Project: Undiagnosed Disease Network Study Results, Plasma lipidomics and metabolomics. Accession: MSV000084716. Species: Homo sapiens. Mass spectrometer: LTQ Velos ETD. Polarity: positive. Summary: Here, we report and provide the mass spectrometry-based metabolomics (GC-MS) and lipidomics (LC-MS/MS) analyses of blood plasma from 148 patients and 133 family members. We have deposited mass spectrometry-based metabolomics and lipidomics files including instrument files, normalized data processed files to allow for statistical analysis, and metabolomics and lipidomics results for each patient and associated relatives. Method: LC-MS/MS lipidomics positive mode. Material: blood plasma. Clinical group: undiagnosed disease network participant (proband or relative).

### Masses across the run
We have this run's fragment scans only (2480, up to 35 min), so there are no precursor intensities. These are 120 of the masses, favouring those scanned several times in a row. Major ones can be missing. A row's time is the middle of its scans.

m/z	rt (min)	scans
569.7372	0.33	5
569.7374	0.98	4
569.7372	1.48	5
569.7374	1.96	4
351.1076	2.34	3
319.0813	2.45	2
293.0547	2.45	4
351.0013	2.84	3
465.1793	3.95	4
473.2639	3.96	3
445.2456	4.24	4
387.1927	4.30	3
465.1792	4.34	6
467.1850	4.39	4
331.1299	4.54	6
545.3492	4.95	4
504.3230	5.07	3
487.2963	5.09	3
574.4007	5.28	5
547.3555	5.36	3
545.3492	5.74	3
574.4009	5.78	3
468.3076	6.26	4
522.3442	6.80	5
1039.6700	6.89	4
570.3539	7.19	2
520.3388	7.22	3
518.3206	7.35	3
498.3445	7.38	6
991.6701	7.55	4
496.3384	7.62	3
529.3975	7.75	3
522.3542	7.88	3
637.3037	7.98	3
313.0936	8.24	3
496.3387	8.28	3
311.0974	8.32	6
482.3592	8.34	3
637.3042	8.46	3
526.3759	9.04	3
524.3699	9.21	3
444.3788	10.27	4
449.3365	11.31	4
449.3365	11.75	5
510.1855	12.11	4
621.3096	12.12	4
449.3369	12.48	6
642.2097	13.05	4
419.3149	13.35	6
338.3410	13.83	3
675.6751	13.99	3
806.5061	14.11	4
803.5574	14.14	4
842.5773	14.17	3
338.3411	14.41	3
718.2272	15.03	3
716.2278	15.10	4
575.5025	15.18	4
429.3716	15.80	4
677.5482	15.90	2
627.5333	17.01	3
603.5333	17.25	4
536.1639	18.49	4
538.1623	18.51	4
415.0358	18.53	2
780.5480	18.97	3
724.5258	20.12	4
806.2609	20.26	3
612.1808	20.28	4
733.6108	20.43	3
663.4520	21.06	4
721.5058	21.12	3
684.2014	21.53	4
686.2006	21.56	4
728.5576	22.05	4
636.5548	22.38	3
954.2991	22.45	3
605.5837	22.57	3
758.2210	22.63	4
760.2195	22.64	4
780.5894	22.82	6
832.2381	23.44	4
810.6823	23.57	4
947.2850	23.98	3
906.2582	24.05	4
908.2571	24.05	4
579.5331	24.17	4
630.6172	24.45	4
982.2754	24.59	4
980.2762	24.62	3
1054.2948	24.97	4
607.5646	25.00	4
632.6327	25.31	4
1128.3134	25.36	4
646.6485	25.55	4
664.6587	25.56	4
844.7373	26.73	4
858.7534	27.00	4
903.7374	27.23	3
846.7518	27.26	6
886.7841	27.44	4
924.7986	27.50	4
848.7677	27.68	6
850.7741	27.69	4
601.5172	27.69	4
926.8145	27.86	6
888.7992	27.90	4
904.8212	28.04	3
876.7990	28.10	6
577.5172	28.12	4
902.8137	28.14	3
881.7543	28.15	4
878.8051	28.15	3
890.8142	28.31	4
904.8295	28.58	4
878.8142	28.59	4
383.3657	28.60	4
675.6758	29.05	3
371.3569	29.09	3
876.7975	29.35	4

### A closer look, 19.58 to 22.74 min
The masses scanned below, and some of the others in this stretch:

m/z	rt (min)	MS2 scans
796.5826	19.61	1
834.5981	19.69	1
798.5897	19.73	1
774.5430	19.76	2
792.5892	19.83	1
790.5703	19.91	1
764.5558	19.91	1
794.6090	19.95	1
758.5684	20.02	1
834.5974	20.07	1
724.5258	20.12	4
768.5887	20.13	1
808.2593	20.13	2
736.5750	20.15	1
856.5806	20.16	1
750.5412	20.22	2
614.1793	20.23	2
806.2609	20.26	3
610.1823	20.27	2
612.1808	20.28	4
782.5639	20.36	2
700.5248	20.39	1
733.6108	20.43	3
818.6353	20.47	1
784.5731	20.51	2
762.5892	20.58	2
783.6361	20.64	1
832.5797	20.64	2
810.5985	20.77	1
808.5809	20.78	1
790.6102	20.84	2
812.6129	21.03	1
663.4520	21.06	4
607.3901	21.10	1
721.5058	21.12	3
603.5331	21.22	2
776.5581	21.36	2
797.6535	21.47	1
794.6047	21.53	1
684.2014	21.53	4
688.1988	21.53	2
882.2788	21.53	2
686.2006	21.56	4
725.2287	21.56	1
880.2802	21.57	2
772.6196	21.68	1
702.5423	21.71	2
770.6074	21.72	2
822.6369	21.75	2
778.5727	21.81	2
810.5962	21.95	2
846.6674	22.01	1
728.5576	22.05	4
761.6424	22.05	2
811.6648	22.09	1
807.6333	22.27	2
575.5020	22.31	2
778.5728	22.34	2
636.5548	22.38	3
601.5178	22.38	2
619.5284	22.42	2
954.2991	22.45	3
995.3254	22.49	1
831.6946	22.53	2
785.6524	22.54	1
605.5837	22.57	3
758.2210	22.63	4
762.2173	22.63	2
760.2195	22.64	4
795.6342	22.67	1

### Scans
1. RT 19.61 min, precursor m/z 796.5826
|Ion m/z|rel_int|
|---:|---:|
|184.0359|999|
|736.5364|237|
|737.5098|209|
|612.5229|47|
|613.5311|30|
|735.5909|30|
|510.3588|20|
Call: C45H83NO8P+; most likely C45H82NO8P as [M+H]+. No structure assigned. This scan alone may not settle the call. Confidence 0.89.
Peak formulas, by exact mass: 184.0359 = C4H11NO5P+; 737.5098 = C42H74O8P+ (loss of C3H9N)

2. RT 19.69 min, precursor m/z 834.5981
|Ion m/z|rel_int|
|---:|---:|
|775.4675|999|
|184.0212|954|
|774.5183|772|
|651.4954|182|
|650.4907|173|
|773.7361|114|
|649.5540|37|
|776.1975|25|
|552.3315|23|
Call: Ion formula probably C48H85NO8P+. This scan alone may not settle the call.

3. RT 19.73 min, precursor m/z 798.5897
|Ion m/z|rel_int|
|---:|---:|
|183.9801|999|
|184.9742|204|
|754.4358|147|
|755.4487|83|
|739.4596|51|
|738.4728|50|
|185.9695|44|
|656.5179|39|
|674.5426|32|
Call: Ion formula probably C45H83NO8P+.

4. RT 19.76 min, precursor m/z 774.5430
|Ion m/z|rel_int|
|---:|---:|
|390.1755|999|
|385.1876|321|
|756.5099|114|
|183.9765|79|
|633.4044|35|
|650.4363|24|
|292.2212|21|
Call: Ion formula C45H77NO7P+; adduct and structure open. This scan alone may not settle the call. Confidence 0.96.
Peak formulas, by exact mass: 756.5099 = C45H73O7P+•

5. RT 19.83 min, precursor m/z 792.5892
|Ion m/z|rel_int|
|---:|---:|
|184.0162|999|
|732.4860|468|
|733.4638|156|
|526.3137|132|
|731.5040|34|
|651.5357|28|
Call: Ion formula probably C46H83NO7P+. This scan alone may not settle the call. Confidence 0.85.
Peak formulas, by exact mass: 184.0162 = C7H7NO3P+

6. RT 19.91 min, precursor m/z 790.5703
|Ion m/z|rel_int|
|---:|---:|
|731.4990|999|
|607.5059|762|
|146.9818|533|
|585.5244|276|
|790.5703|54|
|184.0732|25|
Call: C44H82NNaO7P+; most likely C44H82NO7P as [M+Na]+. No structure assigned. Confidence 0.75.
Peak formulas, by exact mass: 146.9818 = C2H5NaO4P+; 585.5244 = C39H69O3+; 731.4990 = C41H73NaO7P+ (loss of C3H9N); 790.5703 = C44H82NNaO7P+ (precursor)

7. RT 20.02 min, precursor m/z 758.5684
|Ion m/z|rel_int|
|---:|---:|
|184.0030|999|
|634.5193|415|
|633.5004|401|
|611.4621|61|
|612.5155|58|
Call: C42H81NO8P+; most likely C42H80NO8P as [M+H]+. No structure assigned. Confidence 0.71.
Peak formulas, by exact mass: 611.4621 = C32H68O8P+ (loss of C10H13N); 633.5004 = C39H70O4P+

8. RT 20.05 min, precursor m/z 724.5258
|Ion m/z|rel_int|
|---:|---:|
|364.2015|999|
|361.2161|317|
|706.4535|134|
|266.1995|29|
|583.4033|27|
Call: Ion formula probably C41H75NO7P+. Confidence 0.85. Class: Glycerophospholipids. This scan alone may not settle the call.
Peak formulas, by exact mass: 361.2161 = C25H29O2+

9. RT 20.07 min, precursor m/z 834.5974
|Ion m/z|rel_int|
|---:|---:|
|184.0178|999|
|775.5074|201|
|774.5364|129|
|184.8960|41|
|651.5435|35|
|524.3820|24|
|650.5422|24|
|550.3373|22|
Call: Ion formula probably C48H85NO8P+. This scan alone may not settle the call. Much of the strong signal is not assigned to this ion.

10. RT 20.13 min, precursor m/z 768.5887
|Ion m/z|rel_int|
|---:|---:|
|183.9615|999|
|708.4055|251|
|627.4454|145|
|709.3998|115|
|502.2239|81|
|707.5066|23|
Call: Ion formula probably C44H83NO7P+. Much of the strong signal is not assigned to this ion.

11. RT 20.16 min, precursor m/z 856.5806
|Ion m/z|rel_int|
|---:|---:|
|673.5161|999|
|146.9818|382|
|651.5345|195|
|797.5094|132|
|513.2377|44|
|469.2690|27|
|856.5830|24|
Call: A weak lead: PC 40:6, C48H84NO8P, [M+Na]+. Confidence 0.61.
Peak formulas, by exact mass: 146.9818 = C2H5NaO4P+; 513.2377 = C27H39NaO6P+; 651.5345 = C43H71O4+; 797.5094 = C45H75NaO8P+ (loss of C3H9N); 856.5830 = C48H84NNaO8P+ (precursor)

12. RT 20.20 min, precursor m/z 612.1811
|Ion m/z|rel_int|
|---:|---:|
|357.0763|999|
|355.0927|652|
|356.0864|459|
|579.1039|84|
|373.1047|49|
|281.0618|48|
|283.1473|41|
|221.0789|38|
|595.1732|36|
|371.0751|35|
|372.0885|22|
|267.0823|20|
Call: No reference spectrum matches. Ranked ion formulas (unconfirmed): C29H30N3O12+ 0.15.

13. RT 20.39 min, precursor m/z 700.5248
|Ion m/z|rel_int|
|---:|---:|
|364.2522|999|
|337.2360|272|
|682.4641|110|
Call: Ion formula probably C39H75NO7P+. Confidence 0.78. Class: Glycerophospholipids.
Peak formulas, by exact mass: 337.2360 = C20H33O4+

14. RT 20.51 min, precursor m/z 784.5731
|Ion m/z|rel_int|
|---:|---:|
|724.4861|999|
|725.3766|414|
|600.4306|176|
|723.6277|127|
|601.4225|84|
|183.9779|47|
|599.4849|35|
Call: A weak lead: PC 34:1, C42H82NO8P, [M+Na]+. The selected precursor is its M+2 isotope peak. Confidence 0.57.

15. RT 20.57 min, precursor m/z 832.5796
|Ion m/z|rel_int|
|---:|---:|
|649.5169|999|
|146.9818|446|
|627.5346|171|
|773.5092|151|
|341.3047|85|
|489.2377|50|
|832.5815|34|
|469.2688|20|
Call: A weak lead: PC 38:4, C46H84NO8P, [M+Na]+. Confidence 0.50.
Peak formulas, by exact mass: 146.9818 = C2H5NaO4P+; 341.3047 = C21H41O3+; 489.2377 = C25H39NaO6P+; 627.5346 = C41H71O4+; 773.5092 = C43H75NaO8P+ (loss of C3H9N); 832.5815 = C46H84NNaO8P+ (precursor)

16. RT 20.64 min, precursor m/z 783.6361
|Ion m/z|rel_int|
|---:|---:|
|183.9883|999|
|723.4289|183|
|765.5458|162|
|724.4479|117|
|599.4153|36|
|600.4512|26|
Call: Ion formula C45H88N2O6P+; adduct and structure open. This scan alone may not settle the call.

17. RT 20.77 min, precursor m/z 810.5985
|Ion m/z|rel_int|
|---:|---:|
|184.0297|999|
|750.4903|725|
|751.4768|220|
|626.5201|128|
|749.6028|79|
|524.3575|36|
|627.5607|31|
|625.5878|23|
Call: Ion formula probably C46H85NO8P+. Confidence 0.73. Class: Glycerophospholipids.

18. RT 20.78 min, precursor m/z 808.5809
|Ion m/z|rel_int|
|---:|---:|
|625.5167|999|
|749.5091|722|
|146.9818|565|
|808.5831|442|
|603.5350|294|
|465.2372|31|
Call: Ion formula probably C44H84NNaO8P+. Confidence 0.64. Class: Glycerophospholipids.
Peak formulas, by exact mass: 146.9818 = C2H5NaO4P+; 603.5350 = C39H71O4+; 749.5091 = C41H75NaO8P+ (loss of C3H9N); 808.5831 = C44H84NNaO8P+ (precursor)

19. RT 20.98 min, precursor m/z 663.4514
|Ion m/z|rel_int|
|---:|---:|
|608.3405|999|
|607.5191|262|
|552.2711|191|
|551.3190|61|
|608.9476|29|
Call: Ion formula C42H64O4P+; adduct and structure open. This scan alone may not settle the call. Much of the strong signal is not assigned to this ion.

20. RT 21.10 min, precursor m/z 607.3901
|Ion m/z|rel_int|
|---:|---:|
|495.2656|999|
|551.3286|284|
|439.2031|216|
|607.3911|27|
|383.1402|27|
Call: C38H56O4P+; most likely C38H55O4P as [M+H]+. No structure assigned. Confidence 0.88. Class: Organic phosphoric acids and derivatives.
Peak formulas, by exact mass: 439.2031 = C26H32O4P+ (loss of C12H24); 495.2656 = C30H40O4P+ (loss of C8H16); 551.3286 = C34H48O4P+ (loss of C4H8); 607.3911 = C38H56O4P+ (precursor)
Ranked candidates for C38H55O4P [M+H]+: CC(C)(C)c1ccc(OP(=O)(Oc2ccc(C(C)(C)C)cc2C(C)(C)C)Oc2ccc(C(C)(C)C)cc2C(C)(C)C)cc1 (in silico) 0.16; (2-tert-butylphenyl) bis(2,4-ditert-butylphenyl) phosphate, CC(C)(C)c1ccc(OP(=O)(Oc2ccccc2C(C)(C)C)Oc2ccc(C(C)(C)C)cc2C(C)(C)C)c(C(C)(C)C)c1 0.04; none of these 0.80

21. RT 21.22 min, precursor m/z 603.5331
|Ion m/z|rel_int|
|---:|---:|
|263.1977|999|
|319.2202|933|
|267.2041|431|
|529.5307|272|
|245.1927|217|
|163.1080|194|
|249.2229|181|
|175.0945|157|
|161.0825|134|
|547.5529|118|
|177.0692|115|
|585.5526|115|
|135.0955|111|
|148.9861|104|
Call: Ion formula C39H71O4+; adduct and structure open. This scan alone may not settle the call. Much of the strong signal is not assigned to this ion.

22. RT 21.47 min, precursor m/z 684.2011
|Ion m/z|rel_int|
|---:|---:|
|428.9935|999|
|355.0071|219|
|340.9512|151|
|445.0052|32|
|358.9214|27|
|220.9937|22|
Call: Likely siloxane background ion. This scan alone may not settle the call. Confidence 0.93.

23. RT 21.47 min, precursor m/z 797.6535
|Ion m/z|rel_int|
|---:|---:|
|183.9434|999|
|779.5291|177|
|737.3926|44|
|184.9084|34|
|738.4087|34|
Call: Ion formula probably C46H90N2O6P+. This scan alone may not settle the call. Much of the strong signal is not assigned to this ion.

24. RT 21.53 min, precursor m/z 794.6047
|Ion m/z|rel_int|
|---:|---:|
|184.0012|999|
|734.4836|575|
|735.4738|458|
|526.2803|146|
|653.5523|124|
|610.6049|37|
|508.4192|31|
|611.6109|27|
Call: Ion formula probably C46H85NO7P+. This scan alone may not settle the call. Much of the strong signal is not assigned to this ion.

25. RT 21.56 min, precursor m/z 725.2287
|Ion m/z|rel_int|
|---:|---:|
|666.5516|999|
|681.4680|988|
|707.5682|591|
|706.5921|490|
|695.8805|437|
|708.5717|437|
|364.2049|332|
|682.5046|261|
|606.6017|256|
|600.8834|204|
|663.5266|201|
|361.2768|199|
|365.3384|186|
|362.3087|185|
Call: Ion formula probably C33H41O18+. This scan alone may not settle the call. Much of the strong signal is not assigned to this ion.

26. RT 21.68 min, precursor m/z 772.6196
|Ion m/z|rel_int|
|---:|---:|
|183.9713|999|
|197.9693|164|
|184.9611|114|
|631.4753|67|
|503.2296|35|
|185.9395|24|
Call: Ion formula C44H87NO7P+; adduct and structure open. This scan alone may not settle the call. Much of the strong signal is not assigned to this ion.

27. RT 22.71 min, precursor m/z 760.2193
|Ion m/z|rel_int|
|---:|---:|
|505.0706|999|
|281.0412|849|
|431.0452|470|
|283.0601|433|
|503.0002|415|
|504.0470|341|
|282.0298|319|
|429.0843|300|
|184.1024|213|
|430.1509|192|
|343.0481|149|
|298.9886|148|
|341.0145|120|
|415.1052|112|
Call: Likely siloxane background ion. This scan alone may not settle the call. Confidence 0.93.

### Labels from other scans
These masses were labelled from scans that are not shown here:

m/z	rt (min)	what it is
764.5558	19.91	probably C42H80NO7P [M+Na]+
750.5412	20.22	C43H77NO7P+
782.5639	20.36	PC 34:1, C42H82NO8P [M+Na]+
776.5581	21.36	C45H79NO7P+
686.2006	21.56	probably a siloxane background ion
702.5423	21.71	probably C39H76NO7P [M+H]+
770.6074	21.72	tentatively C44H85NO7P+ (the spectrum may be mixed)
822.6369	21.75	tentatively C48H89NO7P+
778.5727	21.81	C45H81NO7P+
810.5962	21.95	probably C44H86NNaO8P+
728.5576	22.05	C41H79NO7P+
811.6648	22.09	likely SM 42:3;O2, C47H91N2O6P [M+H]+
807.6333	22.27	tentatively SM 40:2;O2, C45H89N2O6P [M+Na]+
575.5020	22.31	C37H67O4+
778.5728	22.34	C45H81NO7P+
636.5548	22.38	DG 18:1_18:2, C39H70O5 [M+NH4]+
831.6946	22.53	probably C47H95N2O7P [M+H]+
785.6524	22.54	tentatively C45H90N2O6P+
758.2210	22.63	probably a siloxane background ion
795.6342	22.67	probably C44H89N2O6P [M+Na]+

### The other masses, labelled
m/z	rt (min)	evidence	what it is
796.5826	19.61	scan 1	probably C45H82NO8P [M+H]+
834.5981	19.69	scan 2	tentatively C48H85NO8P+
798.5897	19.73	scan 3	perhaps an isotope peak of C45H83NO8P+
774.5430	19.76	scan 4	probably C45H77NO7P+
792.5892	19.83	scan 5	tentatively C46H83NO7P+
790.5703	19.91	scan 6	probably C44H82NO7P [M+Na]+
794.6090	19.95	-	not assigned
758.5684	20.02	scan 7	probably C42H80NO8P [M+H]+
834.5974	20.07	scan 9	tentatively C48H85NO8P+ (the spectrum may be mixed)
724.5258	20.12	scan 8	tentatively C41H75NO7P+
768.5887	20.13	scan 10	tentatively C44H83NO7P+ (the spectrum may be mixed)
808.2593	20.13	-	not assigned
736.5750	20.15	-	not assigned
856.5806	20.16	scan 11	tentatively PC 40:6, C48H84NO8P [M+Na]+
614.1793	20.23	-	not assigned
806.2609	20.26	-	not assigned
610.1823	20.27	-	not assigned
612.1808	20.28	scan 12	not assigned
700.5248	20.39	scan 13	tentatively C39H75NO7P+
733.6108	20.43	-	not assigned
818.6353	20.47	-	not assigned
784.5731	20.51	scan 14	perhaps an isotope peak of C42H82NNaO8P+
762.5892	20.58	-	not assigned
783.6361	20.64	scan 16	probably C45H88N2O6P+
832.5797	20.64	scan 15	tentatively PC 38:4, C46H84NO8P [M+Na]+
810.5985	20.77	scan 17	tentatively C46H85NO8P+
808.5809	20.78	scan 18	tentatively C44H84NNaO8P+
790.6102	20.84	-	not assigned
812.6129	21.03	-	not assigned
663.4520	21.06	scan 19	probably C42H64O4P+ (the spectrum may be mixed)
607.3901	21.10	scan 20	probably C38H55O4P [M+H]+
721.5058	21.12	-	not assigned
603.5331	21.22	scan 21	probably C39H71O4+ (the spectrum may be mixed)
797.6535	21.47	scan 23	tentatively C46H90N2O6P+ (the spectrum may be mixed)
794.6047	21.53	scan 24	tentatively C46H85NO7P+ (the spectrum may be mixed)
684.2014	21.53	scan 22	probably a siloxane background ion
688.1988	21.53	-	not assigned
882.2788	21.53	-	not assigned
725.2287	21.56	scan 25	tentatively C33H41O18+ (the spectrum may be mixed)
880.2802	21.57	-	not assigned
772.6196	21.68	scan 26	probably C44H87NO7P+ (the spectrum may be mixed)
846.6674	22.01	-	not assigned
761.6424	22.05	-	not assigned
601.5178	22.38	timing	probably [M+H-H2O]+ of the molecule that gives 636.5548 (DG 18:1_18:2)
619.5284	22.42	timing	probably [M+H]+ of the molecule that gives 636.5548 (DG 18:1_18:2)
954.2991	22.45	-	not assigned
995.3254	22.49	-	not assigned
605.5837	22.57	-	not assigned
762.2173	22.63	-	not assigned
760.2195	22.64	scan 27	probably a siloxane background ion

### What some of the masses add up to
- At 22.38 min, 3 masses probably come from one molecule, DG 18:1_18:2 (C39H70O5): 636.5548 [M+NH4]+, 619.5284 [M+H]+ and 601.5178 [M+H-H2O]+.